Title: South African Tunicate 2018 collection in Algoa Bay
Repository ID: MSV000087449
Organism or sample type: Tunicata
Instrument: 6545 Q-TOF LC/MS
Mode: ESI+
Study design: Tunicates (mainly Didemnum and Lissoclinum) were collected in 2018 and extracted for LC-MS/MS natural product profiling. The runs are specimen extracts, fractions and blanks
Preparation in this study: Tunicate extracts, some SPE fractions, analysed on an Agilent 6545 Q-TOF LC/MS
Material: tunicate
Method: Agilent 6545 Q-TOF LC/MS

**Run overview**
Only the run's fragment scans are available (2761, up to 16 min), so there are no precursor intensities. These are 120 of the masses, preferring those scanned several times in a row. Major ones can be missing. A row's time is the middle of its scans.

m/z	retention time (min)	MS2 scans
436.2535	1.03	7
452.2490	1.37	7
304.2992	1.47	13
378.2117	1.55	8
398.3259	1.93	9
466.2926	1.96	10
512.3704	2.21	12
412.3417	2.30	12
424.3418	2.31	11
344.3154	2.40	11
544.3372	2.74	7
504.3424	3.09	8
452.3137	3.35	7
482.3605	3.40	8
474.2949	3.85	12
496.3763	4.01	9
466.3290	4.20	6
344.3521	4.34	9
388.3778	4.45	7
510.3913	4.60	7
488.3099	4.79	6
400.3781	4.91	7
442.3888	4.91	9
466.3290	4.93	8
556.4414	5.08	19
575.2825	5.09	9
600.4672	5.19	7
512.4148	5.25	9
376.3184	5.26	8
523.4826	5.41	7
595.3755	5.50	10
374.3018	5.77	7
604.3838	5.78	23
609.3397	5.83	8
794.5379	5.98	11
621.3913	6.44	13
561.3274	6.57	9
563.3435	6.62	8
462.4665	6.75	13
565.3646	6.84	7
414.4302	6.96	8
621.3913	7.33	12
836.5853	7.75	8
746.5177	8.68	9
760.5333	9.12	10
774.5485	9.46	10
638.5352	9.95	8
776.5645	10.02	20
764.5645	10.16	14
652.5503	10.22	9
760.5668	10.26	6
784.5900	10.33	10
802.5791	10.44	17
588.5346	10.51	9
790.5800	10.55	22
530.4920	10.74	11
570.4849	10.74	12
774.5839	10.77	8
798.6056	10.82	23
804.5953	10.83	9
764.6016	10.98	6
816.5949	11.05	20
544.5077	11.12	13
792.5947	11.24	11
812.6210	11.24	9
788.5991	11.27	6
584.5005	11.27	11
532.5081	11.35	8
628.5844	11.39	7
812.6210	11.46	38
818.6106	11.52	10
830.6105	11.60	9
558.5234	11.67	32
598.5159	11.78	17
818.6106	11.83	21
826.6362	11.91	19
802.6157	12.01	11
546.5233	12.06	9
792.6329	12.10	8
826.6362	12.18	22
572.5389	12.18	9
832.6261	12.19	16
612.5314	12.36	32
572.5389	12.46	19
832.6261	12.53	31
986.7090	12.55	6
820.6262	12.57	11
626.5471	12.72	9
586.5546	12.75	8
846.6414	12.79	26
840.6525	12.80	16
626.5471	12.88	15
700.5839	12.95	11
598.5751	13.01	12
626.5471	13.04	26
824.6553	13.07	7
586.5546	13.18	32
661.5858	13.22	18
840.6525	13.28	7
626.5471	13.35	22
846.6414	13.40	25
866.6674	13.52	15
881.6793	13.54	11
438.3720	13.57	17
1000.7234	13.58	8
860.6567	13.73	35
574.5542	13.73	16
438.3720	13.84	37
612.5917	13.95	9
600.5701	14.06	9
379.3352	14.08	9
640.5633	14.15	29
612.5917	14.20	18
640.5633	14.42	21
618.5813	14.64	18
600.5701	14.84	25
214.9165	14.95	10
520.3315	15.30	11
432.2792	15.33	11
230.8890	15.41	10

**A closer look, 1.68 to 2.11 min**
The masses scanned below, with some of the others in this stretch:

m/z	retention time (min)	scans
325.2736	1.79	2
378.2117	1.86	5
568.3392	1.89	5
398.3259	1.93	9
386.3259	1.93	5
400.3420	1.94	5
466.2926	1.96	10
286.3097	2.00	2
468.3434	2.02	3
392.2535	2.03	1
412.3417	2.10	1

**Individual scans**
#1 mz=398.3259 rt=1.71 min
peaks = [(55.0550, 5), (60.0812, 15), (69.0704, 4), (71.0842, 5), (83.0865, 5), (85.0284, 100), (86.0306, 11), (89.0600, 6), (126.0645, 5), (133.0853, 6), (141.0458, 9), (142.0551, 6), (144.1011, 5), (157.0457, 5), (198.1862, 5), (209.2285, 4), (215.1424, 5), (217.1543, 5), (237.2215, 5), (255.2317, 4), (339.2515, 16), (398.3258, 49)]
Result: acylcarnitine; CAR 16:1; C23H43NO4; [M+H]+.
Annotated peaks:
m/z 55.0550 C4H7+
m/z 60.0812 C3H10N+
m/z 69.0704 C5H9+
m/z 85.0284 C4H5O2+
m/z 144.1011 C7H14NO2+
m/z 215.1424 C15H19O+
m/z 237.2215 C16H29O+
m/z 255.2317 C16H31O2+
m/z 339.2515 C20H35O4+ (loss of C3H9N)
m/z 398.3258 C23H44NO4+ precursor

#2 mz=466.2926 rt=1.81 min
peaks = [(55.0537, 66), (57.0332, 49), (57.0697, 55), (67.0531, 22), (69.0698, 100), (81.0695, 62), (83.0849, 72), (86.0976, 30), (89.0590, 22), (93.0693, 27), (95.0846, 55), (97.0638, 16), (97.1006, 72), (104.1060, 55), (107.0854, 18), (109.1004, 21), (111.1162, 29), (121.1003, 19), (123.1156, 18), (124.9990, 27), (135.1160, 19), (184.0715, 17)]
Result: Probably LPE 17:1, C22H44NO7P, as [M+H]+.
Annotated peaks:
m/z 55.0537 C4H7+
m/z 57.0332 C3H5O+
m/z 57.0697 C4H9+
m/z 67.0531 C5H7+
m/z 69.0698 C5H9+
m/z 81.0695 C6H9+
m/z 83.0849 C6H11+
m/z 89.0590 C4H9O2+
m/z 93.0693 C7H9+
m/z 95.0846 C7H11+
m/z 97.0638 C6H9O+
m/z 97.1006 C7H13+
m/z 104.1060 C5H14NO+
m/z 107.0854 C8H11+
m/z 109.1004 C8H13+
m/z 111.1162 C8H15+
m/z 121.1003 C9H13+
m/z 123.1156 C9H15+
m/z 124.9990 C2H6O4P+
m/z 135.1160 C10H15+

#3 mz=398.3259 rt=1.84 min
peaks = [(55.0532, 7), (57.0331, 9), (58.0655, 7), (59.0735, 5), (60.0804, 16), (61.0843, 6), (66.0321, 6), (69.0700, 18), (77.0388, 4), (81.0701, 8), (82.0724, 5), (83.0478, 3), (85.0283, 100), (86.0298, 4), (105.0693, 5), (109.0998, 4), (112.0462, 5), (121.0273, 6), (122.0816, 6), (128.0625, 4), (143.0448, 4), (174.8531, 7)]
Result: Ion formula C23H44NO4+; adduct and structure open. Likely class: Fatty Acyls.
Annotated peaks:
m/z 55.0532 C4H7+
m/z 57.0331 C3H5O+
m/z 58.0655 C3H8N+
m/z 60.0804 C3H10N+
m/z 69.0700 C5H9+
m/z 81.0701 C6H9+
m/z 85.0283 C4H5O2+
m/z 105.0693 C8H9+
m/z 109.0998 C8H13+
m/z 121.0273 C7H5O2+
m/z 122.0816 C4H12NO3+

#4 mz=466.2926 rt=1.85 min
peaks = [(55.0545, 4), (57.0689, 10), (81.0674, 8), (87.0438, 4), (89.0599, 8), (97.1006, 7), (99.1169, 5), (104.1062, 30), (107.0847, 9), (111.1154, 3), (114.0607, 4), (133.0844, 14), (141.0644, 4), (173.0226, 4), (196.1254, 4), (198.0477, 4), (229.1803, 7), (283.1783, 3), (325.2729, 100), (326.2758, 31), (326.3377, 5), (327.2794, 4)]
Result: [M+H]+ of LPE 17:1, C22H44NO7P (rule-based lipid annotation). Double-bond position and branching are not determined.
Annotated peaks:
m/z 55.0545 C4H7+
m/z 57.0689 C4H9+
m/z 87.0438 C4H7O2+
m/z 89.0599 C4H9O2+
m/z 97.1006 C7H13+
m/z 99.1169 C7H15+
m/z 107.0847 C8H11+
m/z 325.2729 C20H37O3+

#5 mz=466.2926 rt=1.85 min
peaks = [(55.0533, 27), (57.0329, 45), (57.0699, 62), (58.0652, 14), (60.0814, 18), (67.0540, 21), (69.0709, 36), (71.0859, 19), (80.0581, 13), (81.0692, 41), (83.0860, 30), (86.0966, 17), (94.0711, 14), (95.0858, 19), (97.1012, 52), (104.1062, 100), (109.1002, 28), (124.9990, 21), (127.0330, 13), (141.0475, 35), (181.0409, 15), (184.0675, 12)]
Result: Ion formula C22H45NO7P+; adduct and structure open. A better scan would help confirm this.
Annotated peaks:
m/z 55.0533 C4H7+
m/z 57.0329 C3H5O+
m/z 57.0699 C4H9+
m/z 58.0652 C3H8N+
m/z 60.0814 C3H10N+
m/z 67.0540 C5H7+
m/z 71.0859 C5H11+
m/z 81.0692 C6H9+
m/z 83.0860 C6H11+
m/z 86.0966 C5H12N+
m/z 95.0858 C7H11+
m/z 97.1012 C7H13+
m/z 104.1062 C5H14NO+
m/z 109.1002 C8H13+
m/z 124.9990 C2H6O4P+

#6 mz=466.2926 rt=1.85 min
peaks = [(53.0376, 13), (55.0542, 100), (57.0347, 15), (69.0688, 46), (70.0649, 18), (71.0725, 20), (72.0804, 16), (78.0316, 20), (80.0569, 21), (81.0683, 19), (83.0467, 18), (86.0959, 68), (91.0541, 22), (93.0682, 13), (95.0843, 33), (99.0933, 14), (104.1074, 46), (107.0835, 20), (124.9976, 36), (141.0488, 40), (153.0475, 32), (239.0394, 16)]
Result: Ion formula probably C22H45NO7P+.
Structure candidates for C22H44NO7P [M+H]+, most likely first:
LPE(17:1/0:0), CCCCCCC1CC1CCCCCCCC(=O)OCC(O)COP(=O)(O)OCCN 0.14
not listed 0.86
Annotated peaks:
m/z 53.0376 C4H5+
m/z 55.0542 C4H7+
m/z 69.0688 C5H9+
m/z 70.0649 C4H8N+
m/z 72.0804 C4H10N+
m/z 86.0959 C5H12N+
m/z 91.0541 C7H7+
m/z 95.0843 C7H11+
m/z 104.1074 C5H14NO+

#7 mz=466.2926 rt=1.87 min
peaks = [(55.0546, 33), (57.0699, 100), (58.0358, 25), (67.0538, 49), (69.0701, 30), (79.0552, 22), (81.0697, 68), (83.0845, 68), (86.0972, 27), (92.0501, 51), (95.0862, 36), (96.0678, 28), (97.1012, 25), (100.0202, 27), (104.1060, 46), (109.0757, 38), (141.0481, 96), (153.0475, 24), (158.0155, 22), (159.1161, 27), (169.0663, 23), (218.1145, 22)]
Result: A weak lead: LPC 14:1, C22H44NO7P, [M+H]+. A better scan would help confirm this.
Annotated peaks:
m/z 55.0546 C4H7+
m/z 57.0699 C4H9+
m/z 67.0538 C5H7+
m/z 69.0701 C5H9+
m/z 81.0697 C6H9+
m/z 83.0845 C6H11+
m/z 92.0501 C6H6N+
m/z 97.1012 C7H13+
m/z 104.1060 C5H14NO+
m/z 159.1161 C12H15+

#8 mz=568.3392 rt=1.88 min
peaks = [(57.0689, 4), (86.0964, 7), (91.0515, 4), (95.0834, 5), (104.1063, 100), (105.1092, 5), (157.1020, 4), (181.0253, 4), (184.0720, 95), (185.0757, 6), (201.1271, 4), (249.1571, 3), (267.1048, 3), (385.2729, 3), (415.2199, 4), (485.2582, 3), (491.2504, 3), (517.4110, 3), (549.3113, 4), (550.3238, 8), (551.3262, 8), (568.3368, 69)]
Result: Level 3: LPC 22:6 | C30H50NO7P | [M+H]+.
Annotated peaks:
m/z 86.0964 C5H12N+
m/z 104.1063 C5H14NO+
m/z 181.0253 C5H10O5P+
m/z 184.0720 C5H15NO4P+
m/z 568.3368 C30H51NO7P+ precursor

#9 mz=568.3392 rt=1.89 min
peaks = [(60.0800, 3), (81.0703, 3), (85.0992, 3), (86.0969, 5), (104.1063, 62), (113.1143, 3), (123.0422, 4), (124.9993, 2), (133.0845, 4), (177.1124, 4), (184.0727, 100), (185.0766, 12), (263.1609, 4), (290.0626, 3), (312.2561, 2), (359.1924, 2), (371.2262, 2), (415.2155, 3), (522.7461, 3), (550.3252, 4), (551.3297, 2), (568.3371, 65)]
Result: [M+H]+ of LPC 22:6, C30H50NO7P (rule-based lipid annotation).
Annotated peaks:
m/z 86.0969 C5H12N+
m/z 104.1063 C5H14NO+
m/z 184.0727 C5H15NO4P+
m/z 568.3371 C30H51NO7P+ precursor

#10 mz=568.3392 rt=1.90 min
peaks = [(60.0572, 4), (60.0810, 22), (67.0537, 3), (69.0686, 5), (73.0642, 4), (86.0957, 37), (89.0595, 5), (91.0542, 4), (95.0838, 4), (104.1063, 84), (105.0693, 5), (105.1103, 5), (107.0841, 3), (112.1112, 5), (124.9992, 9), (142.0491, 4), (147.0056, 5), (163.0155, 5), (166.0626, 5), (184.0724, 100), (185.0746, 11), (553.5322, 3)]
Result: lysophosphatidylcholine; LPC 22:6; C30H50NO7P; [M+H]+.
Annotated peaks:
m/z 60.0810 C3H10N+
m/z 73.0642 C4H9O+
m/z 86.0957 C5H12N+
m/z 91.0542 C7H7+
m/z 104.1063 C5H14NO+
m/z 105.0693 C8H9+
m/z 112.1112 C7H14N+
m/z 124.9992 C2H6O4P+
m/z 147.0056 CH8O6P+
m/z 163.0155 C5H8O4P+
m/z 166.0626 C5H13NO3P+
m/z 184.0724 C5H15NO4P+

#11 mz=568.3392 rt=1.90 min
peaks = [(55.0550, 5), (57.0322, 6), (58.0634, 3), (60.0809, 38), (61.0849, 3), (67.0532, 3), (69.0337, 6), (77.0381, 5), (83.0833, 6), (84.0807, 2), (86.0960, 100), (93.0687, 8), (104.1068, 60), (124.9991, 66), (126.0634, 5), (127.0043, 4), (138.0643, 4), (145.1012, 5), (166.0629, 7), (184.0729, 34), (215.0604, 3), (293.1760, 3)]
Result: lysophosphatidylcholine; LPC 22:6; C30H50NO7P; [M+H]+.
Annotated peaks:
m/z 55.0550 C4H7+
m/z 60.0809 C3H10N+
m/z 69.0337 C4H5O+
m/z 77.0381 C6H5+
m/z 86.0960 C5H12N+
m/z 93.0687 C7H9+
m/z 104.1068 C5H14NO+
m/z 124.9991 C2H6O4P+
m/z 145.1012 C11H13+
m/z 166.0629 C5H13NO3P+
m/z 184.0729 C5H15NO4P+

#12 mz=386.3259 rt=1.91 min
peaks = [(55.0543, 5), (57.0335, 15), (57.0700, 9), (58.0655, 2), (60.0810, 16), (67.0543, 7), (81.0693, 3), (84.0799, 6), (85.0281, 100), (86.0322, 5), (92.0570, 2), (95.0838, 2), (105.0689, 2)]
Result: Ion formula C22H44NO4+; adduct and structure open. Likely class: Fatty Acyls.
Annotated peaks:
m/z 55.0543 C4H7+
m/z 57.0335 C3H5O+
m/z 57.0700 C4H9+
m/z 60.0810 C3H10N+
m/z 67.0543 C5H7+
m/z 84.0799 C5H10N+
m/z 85.0281 C4H5O2+

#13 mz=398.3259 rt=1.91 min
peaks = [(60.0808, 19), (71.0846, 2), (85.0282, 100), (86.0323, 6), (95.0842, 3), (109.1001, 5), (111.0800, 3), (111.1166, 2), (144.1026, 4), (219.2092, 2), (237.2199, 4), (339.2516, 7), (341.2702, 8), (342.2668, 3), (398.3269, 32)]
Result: CAR 16:1, C23H43NO4, [M+H]+; acylcarnitine by its class-specific fragments. The chain is known only by its carbons and double bonds.
Annotated peaks:
m/z 60.0808 C3H10N+
m/z 85.0282 C4H5O2+
m/z 109.1001 C8H13+
m/z 339.2516 C20H35O4+ (loss of C3H9N)
m/z 398.3269 C23H44NO4+ precursor

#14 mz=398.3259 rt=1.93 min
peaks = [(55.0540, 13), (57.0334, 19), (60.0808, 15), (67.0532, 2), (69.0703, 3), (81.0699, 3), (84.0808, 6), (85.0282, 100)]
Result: Ion formula C23H44NO4+; adduct and structure open. Likely class: Fatty Acyls.
Annotated peaks:
m/z 55.0540 C4H7+
m/z 57.0334 C3H5O+
m/z 60.0808 C3H10N+
m/z 84.0808 C5H10N+
m/z 85.0282 C4H5O2+

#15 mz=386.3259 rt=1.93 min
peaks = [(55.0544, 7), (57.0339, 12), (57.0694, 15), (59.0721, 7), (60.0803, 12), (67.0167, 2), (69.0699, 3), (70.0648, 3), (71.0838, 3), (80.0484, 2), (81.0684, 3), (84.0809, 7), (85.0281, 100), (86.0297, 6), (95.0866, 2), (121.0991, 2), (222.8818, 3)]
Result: Ion formula C22H44NO4+; adduct and structure open. Likely class: Fatty Acyls.
Annotated peaks:
m/z 55.0544 C4H7+
m/z 57.0339 C3H5O+
m/z 57.0694 C4H9+
m/z 60.0803 C3H10N+
m/z 84.0809 C5H10N+
m/z 85.0281 C4H5O2+

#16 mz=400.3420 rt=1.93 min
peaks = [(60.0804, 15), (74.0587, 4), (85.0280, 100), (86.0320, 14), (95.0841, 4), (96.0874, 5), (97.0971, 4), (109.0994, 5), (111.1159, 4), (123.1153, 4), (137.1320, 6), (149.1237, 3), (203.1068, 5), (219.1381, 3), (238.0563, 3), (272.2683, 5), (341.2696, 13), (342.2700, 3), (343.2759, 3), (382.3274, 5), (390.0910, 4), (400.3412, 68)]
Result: Level 3: CAR 16:0 | C23H45NO4 | [M+H]+.
Annotated peaks:
m/z 60.0804 C3H10N+
m/z 85.0280 C4H5O2+
m/z 137.1320 C10H17+
m/z 400.3412 C23H46NO4+ precursor

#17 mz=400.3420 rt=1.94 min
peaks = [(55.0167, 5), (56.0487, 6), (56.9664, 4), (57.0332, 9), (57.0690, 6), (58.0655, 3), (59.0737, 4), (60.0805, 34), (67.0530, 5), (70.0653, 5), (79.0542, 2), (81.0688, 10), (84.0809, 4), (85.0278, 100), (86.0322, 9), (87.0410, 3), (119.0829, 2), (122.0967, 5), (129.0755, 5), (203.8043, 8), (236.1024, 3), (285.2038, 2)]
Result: Ion formula C23H46NO4+; adduct and structure open. Likely class: Fatty Acyls.
Annotated peaks:
m/z 55.0167 C3H3O+
m/z 56.0487 C3H6N+
m/z 57.0332 C3H5O+
m/z 57.0690 C4H9+
m/z 60.0805 C3H10N+
m/z 67.0530 C5H7+
m/z 70.0653 C4H8N+
m/z 81.0688 C6H9+
m/z 85.0278 C4H5O2+
m/z 122.0967 C8H12N+

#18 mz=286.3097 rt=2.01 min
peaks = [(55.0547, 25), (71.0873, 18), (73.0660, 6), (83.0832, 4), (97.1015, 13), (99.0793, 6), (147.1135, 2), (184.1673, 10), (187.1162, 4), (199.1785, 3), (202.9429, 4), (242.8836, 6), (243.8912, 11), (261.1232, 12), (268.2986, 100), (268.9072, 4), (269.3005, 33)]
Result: Likely formula C18H39NO ([M+H]+, ion C18H40NO+). A better scan would help confirm this.
Annotated peaks:
m/z 55.0547 C4H7+
m/z 97.1015 C7H13+
m/z 99.0793 C6H11O+
m/z 268.2986 C18H38N+ (loss of H2O)

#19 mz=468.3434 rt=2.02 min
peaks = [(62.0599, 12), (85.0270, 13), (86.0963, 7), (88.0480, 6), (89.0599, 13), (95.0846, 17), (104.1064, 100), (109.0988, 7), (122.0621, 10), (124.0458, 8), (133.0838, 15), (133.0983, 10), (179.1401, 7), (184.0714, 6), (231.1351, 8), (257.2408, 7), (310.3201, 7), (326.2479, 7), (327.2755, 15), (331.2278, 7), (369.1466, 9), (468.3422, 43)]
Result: A weak lead: LPC O-15:0, C23H50NO6P, [M+H]+. A better scan would help confirm this.
Annotated peaks:
m/z 62.0599 C2H8NO+
m/z 86.0963 C5H12N+
m/z 95.0846 C7H11+
m/z 104.1064 C5H14NO+
m/z 468.3422 C23H51NO6P+ precursor

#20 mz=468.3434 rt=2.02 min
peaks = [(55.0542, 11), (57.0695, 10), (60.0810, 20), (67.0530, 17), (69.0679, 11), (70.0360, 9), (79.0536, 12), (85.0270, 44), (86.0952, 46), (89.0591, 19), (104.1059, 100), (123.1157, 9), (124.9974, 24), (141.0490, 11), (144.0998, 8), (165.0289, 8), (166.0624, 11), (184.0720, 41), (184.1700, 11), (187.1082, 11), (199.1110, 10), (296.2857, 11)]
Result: Probably LPC O-15:0, C23H50NO6P, as [M+H]+.
Annotated peaks:
m/z 55.0542 C4H7+
m/z 57.0695 C4H9+
m/z 60.0810 C3H10N+
m/z 67.0530 C5H7+
m/z 79.0536 C6H7+
m/z 86.0952 C5H12N+
m/z 104.1059 C5H14NO+
m/z 123.1157 C9H15+
m/z 166.0624 C5H13NO3P+
m/z 184.0720 C5H15NO4P+
m/z 199.1110 C14H15O+

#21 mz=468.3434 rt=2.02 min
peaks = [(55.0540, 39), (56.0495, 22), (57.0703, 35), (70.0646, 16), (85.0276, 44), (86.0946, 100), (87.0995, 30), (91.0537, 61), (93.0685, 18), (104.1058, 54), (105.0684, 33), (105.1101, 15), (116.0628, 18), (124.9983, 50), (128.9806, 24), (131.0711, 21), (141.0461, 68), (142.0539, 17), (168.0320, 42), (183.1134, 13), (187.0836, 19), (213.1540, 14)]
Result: Ion formula C23H51NO6P+; adduct and structure open. Likely class: Glycerophospholipids. A better scan would help confirm this.
Annotated peaks:
m/z 55.0540 C4H7+
m/z 56.0495 C3H6N+
m/z 57.0703 C4H9+
m/z 70.0646 C4H8N+
m/z 85.0276 C4H5O2+
m/z 91.0537 C7H7+
m/z 104.1058 C5H14NO+
m/z 183.1134 C7H20O3P+

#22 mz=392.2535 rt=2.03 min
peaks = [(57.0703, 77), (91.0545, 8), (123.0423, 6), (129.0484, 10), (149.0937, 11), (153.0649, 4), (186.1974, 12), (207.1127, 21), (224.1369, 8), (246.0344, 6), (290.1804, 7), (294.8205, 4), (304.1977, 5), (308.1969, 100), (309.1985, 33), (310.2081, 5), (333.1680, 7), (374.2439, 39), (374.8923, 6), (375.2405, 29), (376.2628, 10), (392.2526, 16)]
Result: Likely formula C21H33N3O4 ([M+H]+, ion C21H34N3O4+).
Structure candidates for C21H33N3O4 [M+H]+, most likely first:
CC(C)(C)C(=O)Nc1cc(NC(=O)C(C)(C)C)c(O)c(NC(=O)C(C)(C)C)c1 (in silico) 0.19
not listed 0.81
Annotated peaks:
m/z 57.0703 C4H9+
m/z 91.0545 C7H7+
m/z 149.0937 C8H11N3+•
m/z 153.0649 C7H9N2O2+
m/z 207.1127 C11H15N2O2+
m/z 374.2439 C21H32N3O3+ (loss of H2O)
m/z 392.2526 C21H34N3O4+ precursor

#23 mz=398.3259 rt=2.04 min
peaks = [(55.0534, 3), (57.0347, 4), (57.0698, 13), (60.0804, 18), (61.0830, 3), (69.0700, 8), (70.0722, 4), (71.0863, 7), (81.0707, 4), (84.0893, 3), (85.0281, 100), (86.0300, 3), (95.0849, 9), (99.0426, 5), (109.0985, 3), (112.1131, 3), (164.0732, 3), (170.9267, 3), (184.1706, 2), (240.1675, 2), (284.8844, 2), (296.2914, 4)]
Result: Ion formula C23H44NO4+; adduct and structure open. A better scan would help confirm this.
Annotated peaks:
m/z 57.0698 C4H9+
m/z 60.0804 C3H10N+
m/z 69.0700 C5H9+
m/z 85.0281 C4H5O2+
m/z 95.0849 C7H11+

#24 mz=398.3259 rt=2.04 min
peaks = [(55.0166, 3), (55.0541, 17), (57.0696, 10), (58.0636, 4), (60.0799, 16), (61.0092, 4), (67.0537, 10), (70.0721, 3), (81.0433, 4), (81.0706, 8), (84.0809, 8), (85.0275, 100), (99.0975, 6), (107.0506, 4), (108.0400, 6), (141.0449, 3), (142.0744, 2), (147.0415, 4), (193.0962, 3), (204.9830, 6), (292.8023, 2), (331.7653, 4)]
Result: Ion formula C23H44NO4+; adduct and structure open. A better scan would help confirm this.
Annotated peaks:
m/z 55.0541 C4H7+
m/z 57.0696 C4H9+
m/z 60.0799 C3H10N+
m/z 67.0537 C5H7+
m/z 84.0809 C5H10N+
m/z 85.0275 C4H5O2+

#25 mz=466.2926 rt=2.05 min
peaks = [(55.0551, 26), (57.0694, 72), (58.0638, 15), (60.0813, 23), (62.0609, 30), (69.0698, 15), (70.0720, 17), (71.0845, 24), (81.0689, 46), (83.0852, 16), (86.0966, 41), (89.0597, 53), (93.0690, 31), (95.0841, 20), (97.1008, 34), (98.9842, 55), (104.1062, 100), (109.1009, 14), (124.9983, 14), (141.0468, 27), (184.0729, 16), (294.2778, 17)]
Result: Likely formula C22H44NO7P ([M+H]+, ion C22H45NO7P+).
Annotated peaks:
m/z 57.0694 C4H9+
m/z 60.0813 C3H10N+
m/z 69.0698 C5H9+
m/z 71.0845 C5H11+
m/z 81.0689 C6H9+
m/z 83.0852 C6H11+
m/z 86.0966 C5H12N+
m/z 89.0597 C4H9O2+
m/z 93.0690 C7H9+
m/z 97.1008 C7H13+
m/z 98.9842 H4O4P+
m/z 104.1062 C5H14NO+
m/z 109.1009 C8H13+
m/z 184.0729 C5H15NO4P+
m/z 294.2778 C19H36NO+

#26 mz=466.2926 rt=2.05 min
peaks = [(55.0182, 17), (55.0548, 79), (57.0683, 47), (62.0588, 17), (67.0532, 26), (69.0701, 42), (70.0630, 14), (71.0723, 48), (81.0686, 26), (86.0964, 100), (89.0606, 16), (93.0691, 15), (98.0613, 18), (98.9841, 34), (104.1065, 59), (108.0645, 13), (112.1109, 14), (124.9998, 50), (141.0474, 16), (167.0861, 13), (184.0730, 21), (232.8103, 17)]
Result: A weak lead: LPC 14:1, C22H44NO7P, [M+H]+.
Annotated peaks:
m/z 55.0182 C3H3O+
m/z 55.0548 C4H7+
m/z 62.0588 C2H8NO+
m/z 67.0532 C5H7+
m/z 69.0701 C5H9+
m/z 81.0686 C6H9+
m/z 86.0964 C5H12N+
m/z 93.0691 C7H9+
m/z 98.9841 H4O4P+
m/z 104.1065 C5H14NO+
m/z 108.0645 C3H10NO3+
m/z 112.1109 C7H14N+
m/z 124.9998 C2H6O4P+
m/z 184.0730 C5H15NO4P+

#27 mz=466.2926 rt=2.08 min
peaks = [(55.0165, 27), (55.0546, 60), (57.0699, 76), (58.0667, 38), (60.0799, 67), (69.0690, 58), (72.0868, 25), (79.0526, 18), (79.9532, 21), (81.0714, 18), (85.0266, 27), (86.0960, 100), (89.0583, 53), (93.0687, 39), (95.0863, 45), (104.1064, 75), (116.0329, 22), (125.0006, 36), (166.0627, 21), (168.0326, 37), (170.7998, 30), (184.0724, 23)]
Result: Probably LPC 14:1, C22H44NO7P, as [M+H]+.
Annotated peaks:
m/z 55.0546 C4H7+
m/z 57.0699 C4H9+
m/z 60.0799 C3H10N+
m/z 69.0690 C5H9+
m/z 86.0960 C5H12N+
m/z 93.0687 C7H9+
m/z 104.1064 C5H14NO+
m/z 116.0329 C4H6NO3+
m/z 166.0627 C5H13NO3P+
m/z 184.0724 C5H15NO4P+

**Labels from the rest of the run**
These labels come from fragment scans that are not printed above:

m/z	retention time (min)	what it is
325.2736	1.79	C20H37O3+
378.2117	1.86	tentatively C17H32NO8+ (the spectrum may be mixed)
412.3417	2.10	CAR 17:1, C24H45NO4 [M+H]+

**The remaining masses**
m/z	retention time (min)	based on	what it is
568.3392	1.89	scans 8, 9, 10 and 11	LPC 22:6, C30H50NO7P [M+H]+
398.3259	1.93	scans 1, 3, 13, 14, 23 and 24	CAR 16:1, C23H43NO4 [M+H]+
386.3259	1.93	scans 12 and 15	C22H44NO4+
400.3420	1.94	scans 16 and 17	CAR 16:0, C23H45NO4 [M+H]+
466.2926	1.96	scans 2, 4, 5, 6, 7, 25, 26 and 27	likely LPE 17:1, C22H44NO7P [M+H]+
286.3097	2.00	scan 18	probably C18H39NO [M+H]+
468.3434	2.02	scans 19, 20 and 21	likely LPC O-15:0, C23H50NO6P [M+H]+
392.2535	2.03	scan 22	probably C21H33N3O4 [M+H]+